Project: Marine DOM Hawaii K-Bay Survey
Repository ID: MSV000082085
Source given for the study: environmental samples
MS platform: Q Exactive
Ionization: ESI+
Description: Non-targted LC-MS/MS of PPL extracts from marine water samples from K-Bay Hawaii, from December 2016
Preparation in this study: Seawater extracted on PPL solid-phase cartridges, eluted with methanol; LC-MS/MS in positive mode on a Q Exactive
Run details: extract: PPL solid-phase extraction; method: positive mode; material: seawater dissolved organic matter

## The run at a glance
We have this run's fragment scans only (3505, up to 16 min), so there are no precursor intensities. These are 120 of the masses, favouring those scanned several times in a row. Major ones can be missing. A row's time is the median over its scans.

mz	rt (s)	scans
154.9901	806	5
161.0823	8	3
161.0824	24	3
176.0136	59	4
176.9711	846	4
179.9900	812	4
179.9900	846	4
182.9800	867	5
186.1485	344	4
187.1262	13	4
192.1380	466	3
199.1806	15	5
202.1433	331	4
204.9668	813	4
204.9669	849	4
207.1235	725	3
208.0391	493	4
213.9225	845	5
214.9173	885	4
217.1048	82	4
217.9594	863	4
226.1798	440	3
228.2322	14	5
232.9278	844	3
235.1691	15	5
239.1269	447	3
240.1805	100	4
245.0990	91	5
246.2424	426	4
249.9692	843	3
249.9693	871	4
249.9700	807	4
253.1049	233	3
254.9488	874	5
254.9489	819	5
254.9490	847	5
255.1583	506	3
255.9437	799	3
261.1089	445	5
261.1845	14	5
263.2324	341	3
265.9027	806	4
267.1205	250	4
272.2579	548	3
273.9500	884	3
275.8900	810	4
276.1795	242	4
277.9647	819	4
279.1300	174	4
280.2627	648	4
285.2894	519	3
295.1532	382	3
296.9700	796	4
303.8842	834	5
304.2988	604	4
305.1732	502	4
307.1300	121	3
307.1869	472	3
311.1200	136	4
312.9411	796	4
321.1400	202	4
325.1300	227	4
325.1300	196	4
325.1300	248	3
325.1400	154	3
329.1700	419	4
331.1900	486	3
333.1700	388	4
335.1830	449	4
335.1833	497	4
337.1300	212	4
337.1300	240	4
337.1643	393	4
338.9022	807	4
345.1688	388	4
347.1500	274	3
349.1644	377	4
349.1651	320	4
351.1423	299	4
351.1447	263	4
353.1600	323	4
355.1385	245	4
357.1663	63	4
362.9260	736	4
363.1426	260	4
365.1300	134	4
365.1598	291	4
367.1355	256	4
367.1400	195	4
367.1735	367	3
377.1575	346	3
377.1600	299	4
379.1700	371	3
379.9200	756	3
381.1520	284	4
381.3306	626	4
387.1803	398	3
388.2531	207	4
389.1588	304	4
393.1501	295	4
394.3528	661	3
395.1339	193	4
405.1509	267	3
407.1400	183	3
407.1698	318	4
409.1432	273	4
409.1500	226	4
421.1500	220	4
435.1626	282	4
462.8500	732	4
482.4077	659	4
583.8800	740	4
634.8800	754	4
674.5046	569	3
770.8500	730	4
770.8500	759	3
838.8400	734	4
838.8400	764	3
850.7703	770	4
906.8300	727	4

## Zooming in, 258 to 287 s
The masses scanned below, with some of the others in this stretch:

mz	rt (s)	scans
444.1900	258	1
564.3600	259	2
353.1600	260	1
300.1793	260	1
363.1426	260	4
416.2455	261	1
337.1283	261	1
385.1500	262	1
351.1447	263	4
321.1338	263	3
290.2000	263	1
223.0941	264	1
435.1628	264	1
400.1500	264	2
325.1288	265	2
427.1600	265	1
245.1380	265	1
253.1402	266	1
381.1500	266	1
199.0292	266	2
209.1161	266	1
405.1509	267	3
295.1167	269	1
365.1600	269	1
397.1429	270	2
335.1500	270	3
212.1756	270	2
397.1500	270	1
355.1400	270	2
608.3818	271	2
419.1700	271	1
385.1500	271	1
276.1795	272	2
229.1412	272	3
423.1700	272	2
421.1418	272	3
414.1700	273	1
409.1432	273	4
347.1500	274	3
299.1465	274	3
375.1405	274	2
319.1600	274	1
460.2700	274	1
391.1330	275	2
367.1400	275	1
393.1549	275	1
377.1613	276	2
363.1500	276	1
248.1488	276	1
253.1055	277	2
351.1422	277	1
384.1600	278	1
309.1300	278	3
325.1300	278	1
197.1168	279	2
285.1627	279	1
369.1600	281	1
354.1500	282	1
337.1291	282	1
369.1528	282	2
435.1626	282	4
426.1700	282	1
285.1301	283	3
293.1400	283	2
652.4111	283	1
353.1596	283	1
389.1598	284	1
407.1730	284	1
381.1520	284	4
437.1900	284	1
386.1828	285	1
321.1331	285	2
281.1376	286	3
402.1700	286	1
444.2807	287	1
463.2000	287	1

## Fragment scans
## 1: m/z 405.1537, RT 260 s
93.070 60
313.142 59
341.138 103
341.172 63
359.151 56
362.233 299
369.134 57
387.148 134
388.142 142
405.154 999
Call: Ion formula probably C21H25O8+. Estimated probability 0.50.
Annotated peaks: 405.154 = C21H25O8+ precursor | 369.134 = C21H21O6+ (2 H2O lost) | 359.151 = C20H23O6+ (CH2O2 lost) | 341.138 = C20H21O5+ (CH2O2 + H2O lost) | 313.142 = C19H21O4+ (C2H4O4 lost) | 93.070 = C7H9+

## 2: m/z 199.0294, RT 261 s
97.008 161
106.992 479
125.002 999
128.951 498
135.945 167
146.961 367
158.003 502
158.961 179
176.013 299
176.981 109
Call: Reads as inorganic or metal-containing ion. This scan alone may not settle the call. Estimated probability 0.78.

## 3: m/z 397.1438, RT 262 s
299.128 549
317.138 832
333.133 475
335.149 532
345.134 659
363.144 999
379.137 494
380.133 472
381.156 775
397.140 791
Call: Reads as metal adduct ion. Estimated probability 0.70.

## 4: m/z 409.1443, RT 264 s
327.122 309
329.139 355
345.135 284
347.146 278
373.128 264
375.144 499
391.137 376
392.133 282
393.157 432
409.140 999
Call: Not annotated.

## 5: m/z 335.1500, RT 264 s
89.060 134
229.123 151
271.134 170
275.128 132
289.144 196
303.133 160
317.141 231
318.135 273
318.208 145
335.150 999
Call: Ion formula probably C18H23O6+. Estimated probability 0.70.
Annotated peaks: 335.150 = C18H23O6+ precursor | 317.141 = C18H21O5+ (H2O lost) | 289.144 = C17H21O4+ (CH2O2 lost) | 275.128 = C16H19O4+ (C2H4O2 lost) | 271.134 = C17H19O3+ (CH2O2 + H2O lost) | 229.123 = C15H17O2+ | 89.060 = C4H9O2+

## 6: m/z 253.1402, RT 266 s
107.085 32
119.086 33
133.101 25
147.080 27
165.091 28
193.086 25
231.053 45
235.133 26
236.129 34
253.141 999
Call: Not annotated.

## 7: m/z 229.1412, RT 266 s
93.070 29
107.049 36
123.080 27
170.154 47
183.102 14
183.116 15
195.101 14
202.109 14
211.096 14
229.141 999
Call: Ion formula C10H22NaO4+; adduct and structure open. Another ion of the same compound would help confirm this.

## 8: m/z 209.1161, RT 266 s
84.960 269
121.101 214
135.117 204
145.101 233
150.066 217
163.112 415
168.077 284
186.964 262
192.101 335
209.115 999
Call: Mass differences fit CH2O2 to 163.112, CH2O2 + H2O to 145.101, C2H2O3 to 135.117. Fragments with one fitting formula: 145.101 C11H13+, 135.117 C10H15+, 121.101 C9H13+.

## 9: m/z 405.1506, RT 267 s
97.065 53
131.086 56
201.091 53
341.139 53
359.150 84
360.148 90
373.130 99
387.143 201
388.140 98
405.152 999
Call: Ion formula probably C19H26NaO8+. Estimated probability 0.53.
Annotated peaks: 405.152 = C19H26NaO8+ precursor | 387.143 = C19H24NaO7+ (H2O lost) | 201.091 = C13H13O2+ | 131.086 = C10H11+ | 97.065 = C6H9O+

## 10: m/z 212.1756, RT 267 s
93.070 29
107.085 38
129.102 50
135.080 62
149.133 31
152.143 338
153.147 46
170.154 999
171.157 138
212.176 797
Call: Ion formula probably C11H22N3O+. This scan alone may not settle the call. Estimated probability 0.73.
Annotated peaks: 212.176 = C11H22N3O+ precursor | 170.154 = C10H20NO+ (CH2N2 lost) | 152.143 = C10H18N+ (CH4N2O lost) | 129.102 = C6H13N2O+ (C5H9N lost)

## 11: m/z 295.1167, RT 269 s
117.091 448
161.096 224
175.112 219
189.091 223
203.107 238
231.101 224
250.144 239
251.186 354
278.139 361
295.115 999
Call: Mass differences fit CH2O2 + H2O to 231.101.

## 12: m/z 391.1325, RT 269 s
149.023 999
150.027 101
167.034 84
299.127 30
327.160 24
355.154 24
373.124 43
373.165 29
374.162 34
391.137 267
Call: Formula candidates: C19H23N2O5S+ 0.60. If right, neutral C19H22N2O5S, [M+H]+. Assuming C19H23N2O5S+: fragment formulas: 373.124 C19H21N2O4S+, 167.034 C8H7O4+, 149.023 C8H5O3+.

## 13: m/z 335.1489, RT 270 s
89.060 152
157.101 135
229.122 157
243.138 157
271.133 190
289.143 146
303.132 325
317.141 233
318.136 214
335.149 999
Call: C18H23O6+; most likely C18H22O6 as [M+H]+. No structure assigned. Estimated probability 0.81.
Annotated peaks: 335.149 = C18H23O6+ precursor | 289.143 = C17H21O4+ (CH2O2 lost) | 271.133 = C17H19O3+ (CH2O2 + H2O lost) | 243.138 = C16H19O2+ (C2H4O4 lost) | 229.122 = C15H17O2+ | 157.101 = C12H13+ | 89.060 = C4H9O2+

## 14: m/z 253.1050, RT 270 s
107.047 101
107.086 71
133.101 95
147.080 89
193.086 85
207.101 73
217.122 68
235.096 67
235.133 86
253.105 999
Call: Ion formula probably C11H18NaO5+. Estimated probability 0.60.
Annotated peaks: 253.105 = C11H18NaO5+ precursor | 193.086 = C11H13O3+ | 147.080 = C10H11O+ | 133.101 = C10H13+ | 107.086 = C8H11+ | 107.047 = C5H8NaO+

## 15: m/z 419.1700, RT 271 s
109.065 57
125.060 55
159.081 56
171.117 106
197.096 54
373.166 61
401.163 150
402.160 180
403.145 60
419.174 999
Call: Mass differences fit CH2O2 to 373.166. Fragments with one fitting formula: 171.117 C13H15+.

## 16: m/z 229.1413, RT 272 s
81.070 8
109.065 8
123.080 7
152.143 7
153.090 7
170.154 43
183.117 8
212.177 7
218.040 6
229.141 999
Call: Ion formula C10H22NaO4+; adduct and structure open. Another ion of the same compound would help confirm this.

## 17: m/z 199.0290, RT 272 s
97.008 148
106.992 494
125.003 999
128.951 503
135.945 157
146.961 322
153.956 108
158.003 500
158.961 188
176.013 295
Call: Reads as inorganic or metal-containing ion. This scan alone may not settle the call. Estimated probability 0.77.

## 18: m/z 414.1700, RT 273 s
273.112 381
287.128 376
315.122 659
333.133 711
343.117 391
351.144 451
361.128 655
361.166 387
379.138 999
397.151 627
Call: Reads as metal adduct ion. Estimated probability 0.71.

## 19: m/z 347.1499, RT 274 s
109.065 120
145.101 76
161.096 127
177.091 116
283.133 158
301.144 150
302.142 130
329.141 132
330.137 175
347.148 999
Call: Ion formula probably C19H23O6+. May be an in-source fragment. Estimated probability 0.55.
Annotated peaks: 347.148 = C19H23O6+ precursor | 301.144 = C18H21O4+ (CH2O2 lost) | 283.133 = C18H19O3+ (CH2O2 + H2O lost) | 177.091 = C11H13O2+ | 161.096 = C11H13O+ | 145.101 = C11H13+ | 109.065 = C7H9O+

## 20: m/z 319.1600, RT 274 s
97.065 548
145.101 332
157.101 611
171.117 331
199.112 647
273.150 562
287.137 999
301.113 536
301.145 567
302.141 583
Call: Not annotated.

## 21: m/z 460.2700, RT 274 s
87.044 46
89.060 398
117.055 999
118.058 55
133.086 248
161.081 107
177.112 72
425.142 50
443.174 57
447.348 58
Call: Fragments with one fitting formula: 117.055 C5H9O3+, 89.060 C4H9O2+. Possible markers: 89.060 (polyethylene glycol unit). Formula candidates: C26H38NO6+ 0.26.

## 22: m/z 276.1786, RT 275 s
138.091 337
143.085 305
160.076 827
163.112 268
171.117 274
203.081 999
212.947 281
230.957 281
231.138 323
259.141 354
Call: Fragments with one fitting formula: 171.117 C13H15+, 143.085 C11H11+.

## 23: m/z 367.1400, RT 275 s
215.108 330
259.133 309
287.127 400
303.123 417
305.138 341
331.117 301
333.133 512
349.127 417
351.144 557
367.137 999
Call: Reads as metal adduct ion. Estimated probability 0.66.

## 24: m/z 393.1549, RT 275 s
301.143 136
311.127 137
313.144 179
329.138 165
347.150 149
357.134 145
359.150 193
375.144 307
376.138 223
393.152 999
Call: C20H25O8+; most likely C20H24O8 as [M+H]+. No structure assigned. Estimated probability 0.84.
Annotated peaks: 393.152 = C20H25O8+ precursor | 375.144 = C20H23O7+ (H2O lost) | 357.134 = C20H21O6+ (2 H2O lost) | 347.150 = C19H23O6+ (CH2O2 lost) | 329.138 = C19H21O5+ (CH2O2 + H2O lost) | 313.144 = C19H21O4+ (CH4O4 lost) | 311.127 = C19H19O4+ | 301.143 = C18H21O4+ (C2H4O4 lost)

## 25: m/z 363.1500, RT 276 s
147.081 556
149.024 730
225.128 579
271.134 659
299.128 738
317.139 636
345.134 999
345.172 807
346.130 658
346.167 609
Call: Unknown.

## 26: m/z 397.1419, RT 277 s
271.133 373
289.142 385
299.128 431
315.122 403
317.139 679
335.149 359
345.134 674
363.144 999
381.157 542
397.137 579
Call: Reads as metal adduct ion. Estimated probability 0.70.

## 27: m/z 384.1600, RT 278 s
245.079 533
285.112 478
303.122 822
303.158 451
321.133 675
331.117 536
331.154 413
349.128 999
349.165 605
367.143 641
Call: Reads as calcium adduct ion (CaC13H32N2O6S+). Estimated probability 0.72.

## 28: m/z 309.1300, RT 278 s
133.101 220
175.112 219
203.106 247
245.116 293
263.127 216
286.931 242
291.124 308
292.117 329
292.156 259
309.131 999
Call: Fragments with one fitting formula: 133.101 C10H13+.

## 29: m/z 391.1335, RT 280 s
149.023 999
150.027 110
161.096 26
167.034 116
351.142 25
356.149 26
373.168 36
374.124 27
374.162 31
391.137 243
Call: Formula candidates: C22H22F3OS+ 0.10.

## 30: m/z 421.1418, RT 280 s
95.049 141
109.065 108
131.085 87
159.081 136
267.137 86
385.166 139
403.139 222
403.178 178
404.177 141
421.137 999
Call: Mass differences fit HCl to 385.166. Fragments with one fitting formula: 131.085 C10H11+.

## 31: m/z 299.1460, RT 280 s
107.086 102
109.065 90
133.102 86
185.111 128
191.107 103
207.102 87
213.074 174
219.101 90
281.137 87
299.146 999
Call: Mass differences fit H2O to 281.137. Fragments with one fitting formula: 133.102 C10H13+, 107.086 C8H11+.

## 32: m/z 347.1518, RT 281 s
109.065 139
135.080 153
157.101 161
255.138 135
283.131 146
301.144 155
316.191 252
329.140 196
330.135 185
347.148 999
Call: Mass differences fit H2O to 329.140. Fragments with one fitting formula: 157.101 C12H13+.

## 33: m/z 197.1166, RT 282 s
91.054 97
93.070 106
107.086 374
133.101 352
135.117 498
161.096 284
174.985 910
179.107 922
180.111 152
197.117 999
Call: [M+H]+ of C11H16O3, probably Loliolide, CC1(C)CC(O)CC2(C)OC(=O)C=C12. Estimated probability 0.81.
Structure candidates for C11H16O3 [M+H]+, most likely first: 81% Loliolide, CC1(C)CC(O)CC2(C)OC(=O)C=C12 | 19% none of these
Annotated peaks: 197.117 = C11H17O3+ precursor | 179.107 = C11H15O2+ (H2O lost) | 161.096 = C11H13O+ (2 H2O lost) | 135.117 = C10H15+ (CH2O3 lost) | 133.101 = C10H13+ (CH2O2 + H2O lost) | 107.086 = C8H11+ (C3H6O3 lost) | 93.070 = C7H9+ | 91.054 = C7H7+

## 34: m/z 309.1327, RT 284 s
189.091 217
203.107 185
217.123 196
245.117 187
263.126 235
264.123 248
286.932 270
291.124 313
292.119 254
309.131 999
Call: C16H21O6+; most likely C16H20O6 as [M+H]+. No structure assigned. Estimated probability 0.84.
Annotated peaks: 309.131 = C16H21O6+ precursor | 291.124 = C16H19O5+ (H2O lost) | 263.126 = C15H19O4+ (CH2O2 lost) | 245.117 = C15H17O3+ (CH2O2 + H2O lost) | 217.123 = C14H17O2+ (C2H4O4 lost) | 203.107 = C13H15O2+ | 189.091 = C12H13O2+

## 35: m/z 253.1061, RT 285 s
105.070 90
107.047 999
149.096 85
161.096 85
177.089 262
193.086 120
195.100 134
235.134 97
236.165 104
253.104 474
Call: Mass differences fit C2H4O2 to 193.086. Fragments with one fitting formula: 105.070 C8H9+. Formula candidates: C7H18N4O4P+ 0.30.

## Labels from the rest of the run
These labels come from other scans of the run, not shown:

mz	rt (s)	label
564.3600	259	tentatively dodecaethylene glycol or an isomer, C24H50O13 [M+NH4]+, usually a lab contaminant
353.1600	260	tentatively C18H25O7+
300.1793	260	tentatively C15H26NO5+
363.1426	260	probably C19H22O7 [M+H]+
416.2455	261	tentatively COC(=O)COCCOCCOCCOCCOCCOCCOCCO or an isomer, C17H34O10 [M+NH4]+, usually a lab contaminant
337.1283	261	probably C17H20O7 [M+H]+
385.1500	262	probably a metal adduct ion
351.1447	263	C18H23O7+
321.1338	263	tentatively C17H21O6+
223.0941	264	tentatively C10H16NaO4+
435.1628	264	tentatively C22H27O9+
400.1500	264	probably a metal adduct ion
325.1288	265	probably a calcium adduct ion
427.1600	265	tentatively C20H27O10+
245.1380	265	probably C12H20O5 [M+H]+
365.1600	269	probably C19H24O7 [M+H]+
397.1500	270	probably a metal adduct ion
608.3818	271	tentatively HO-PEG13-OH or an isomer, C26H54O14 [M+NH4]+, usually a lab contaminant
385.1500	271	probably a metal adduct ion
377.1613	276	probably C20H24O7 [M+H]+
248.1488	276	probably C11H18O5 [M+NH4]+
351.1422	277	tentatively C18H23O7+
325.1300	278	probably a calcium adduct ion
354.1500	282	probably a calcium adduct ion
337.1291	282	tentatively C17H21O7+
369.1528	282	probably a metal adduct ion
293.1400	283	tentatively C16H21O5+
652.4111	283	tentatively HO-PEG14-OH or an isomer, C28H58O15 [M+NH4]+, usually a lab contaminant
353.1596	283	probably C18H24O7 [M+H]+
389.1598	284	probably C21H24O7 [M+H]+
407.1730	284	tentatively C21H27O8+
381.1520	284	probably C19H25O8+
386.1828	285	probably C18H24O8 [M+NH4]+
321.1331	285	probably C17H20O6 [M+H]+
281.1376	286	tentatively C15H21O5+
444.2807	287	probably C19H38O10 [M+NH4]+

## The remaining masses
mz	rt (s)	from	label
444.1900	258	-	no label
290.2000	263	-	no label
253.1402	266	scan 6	no label
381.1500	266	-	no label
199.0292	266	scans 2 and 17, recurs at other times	probably an inorganic or metal-containing ion (perhaps background, or a peak's tail)
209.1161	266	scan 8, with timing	probably [M+H-2H2O]+ of the molecule that gives 245.1380 (C12H20O5)
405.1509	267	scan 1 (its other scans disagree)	tentatively C21H25O8+
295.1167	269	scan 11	no label
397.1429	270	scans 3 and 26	probably a metal adduct ion
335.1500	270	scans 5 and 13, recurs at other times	probably C18H22O6 [M+H]+ (perhaps background, or a peak's tail)
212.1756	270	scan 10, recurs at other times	tentatively C11H22N3O+ (perhaps background, or a peak's tail)
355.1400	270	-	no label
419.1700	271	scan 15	no label
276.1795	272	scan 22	no label
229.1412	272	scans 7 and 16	probably C10H22NaO4+
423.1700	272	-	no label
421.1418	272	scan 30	no label
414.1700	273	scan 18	probably a metal adduct ion
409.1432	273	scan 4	no label
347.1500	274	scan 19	tentatively C19H23O6+
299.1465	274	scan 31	no label
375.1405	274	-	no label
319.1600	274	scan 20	no label
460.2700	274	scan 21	no label
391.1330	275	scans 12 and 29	no label
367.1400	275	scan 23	probably a metal adduct ion
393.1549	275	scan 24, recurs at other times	probably C20H24O8 [M+H]+ (perhaps background, or a peak's tail)
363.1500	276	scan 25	no label
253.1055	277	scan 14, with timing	probably [M+Na]+ of the molecule that gives 248.1488 (C11H18O5)
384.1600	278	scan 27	probably a calcium adduct ion
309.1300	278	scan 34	probably C16H20O6 [M+H]+
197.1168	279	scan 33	likely Loliolide, C11H16O3 [M+H]+
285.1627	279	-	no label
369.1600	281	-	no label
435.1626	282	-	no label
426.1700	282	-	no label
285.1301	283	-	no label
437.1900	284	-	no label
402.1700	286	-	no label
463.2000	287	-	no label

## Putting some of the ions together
- At 265 s, 2 masses probably come from one molecule, C12H20O5: 245.1380 [M+H]+ and 209.1161 [M+H-2H2O]+.
- At 276 s, 2 masses probably come from one molecule, C11H18O5: 248.1488 [M+NH4]+ and 253.1055 [M+Na]+.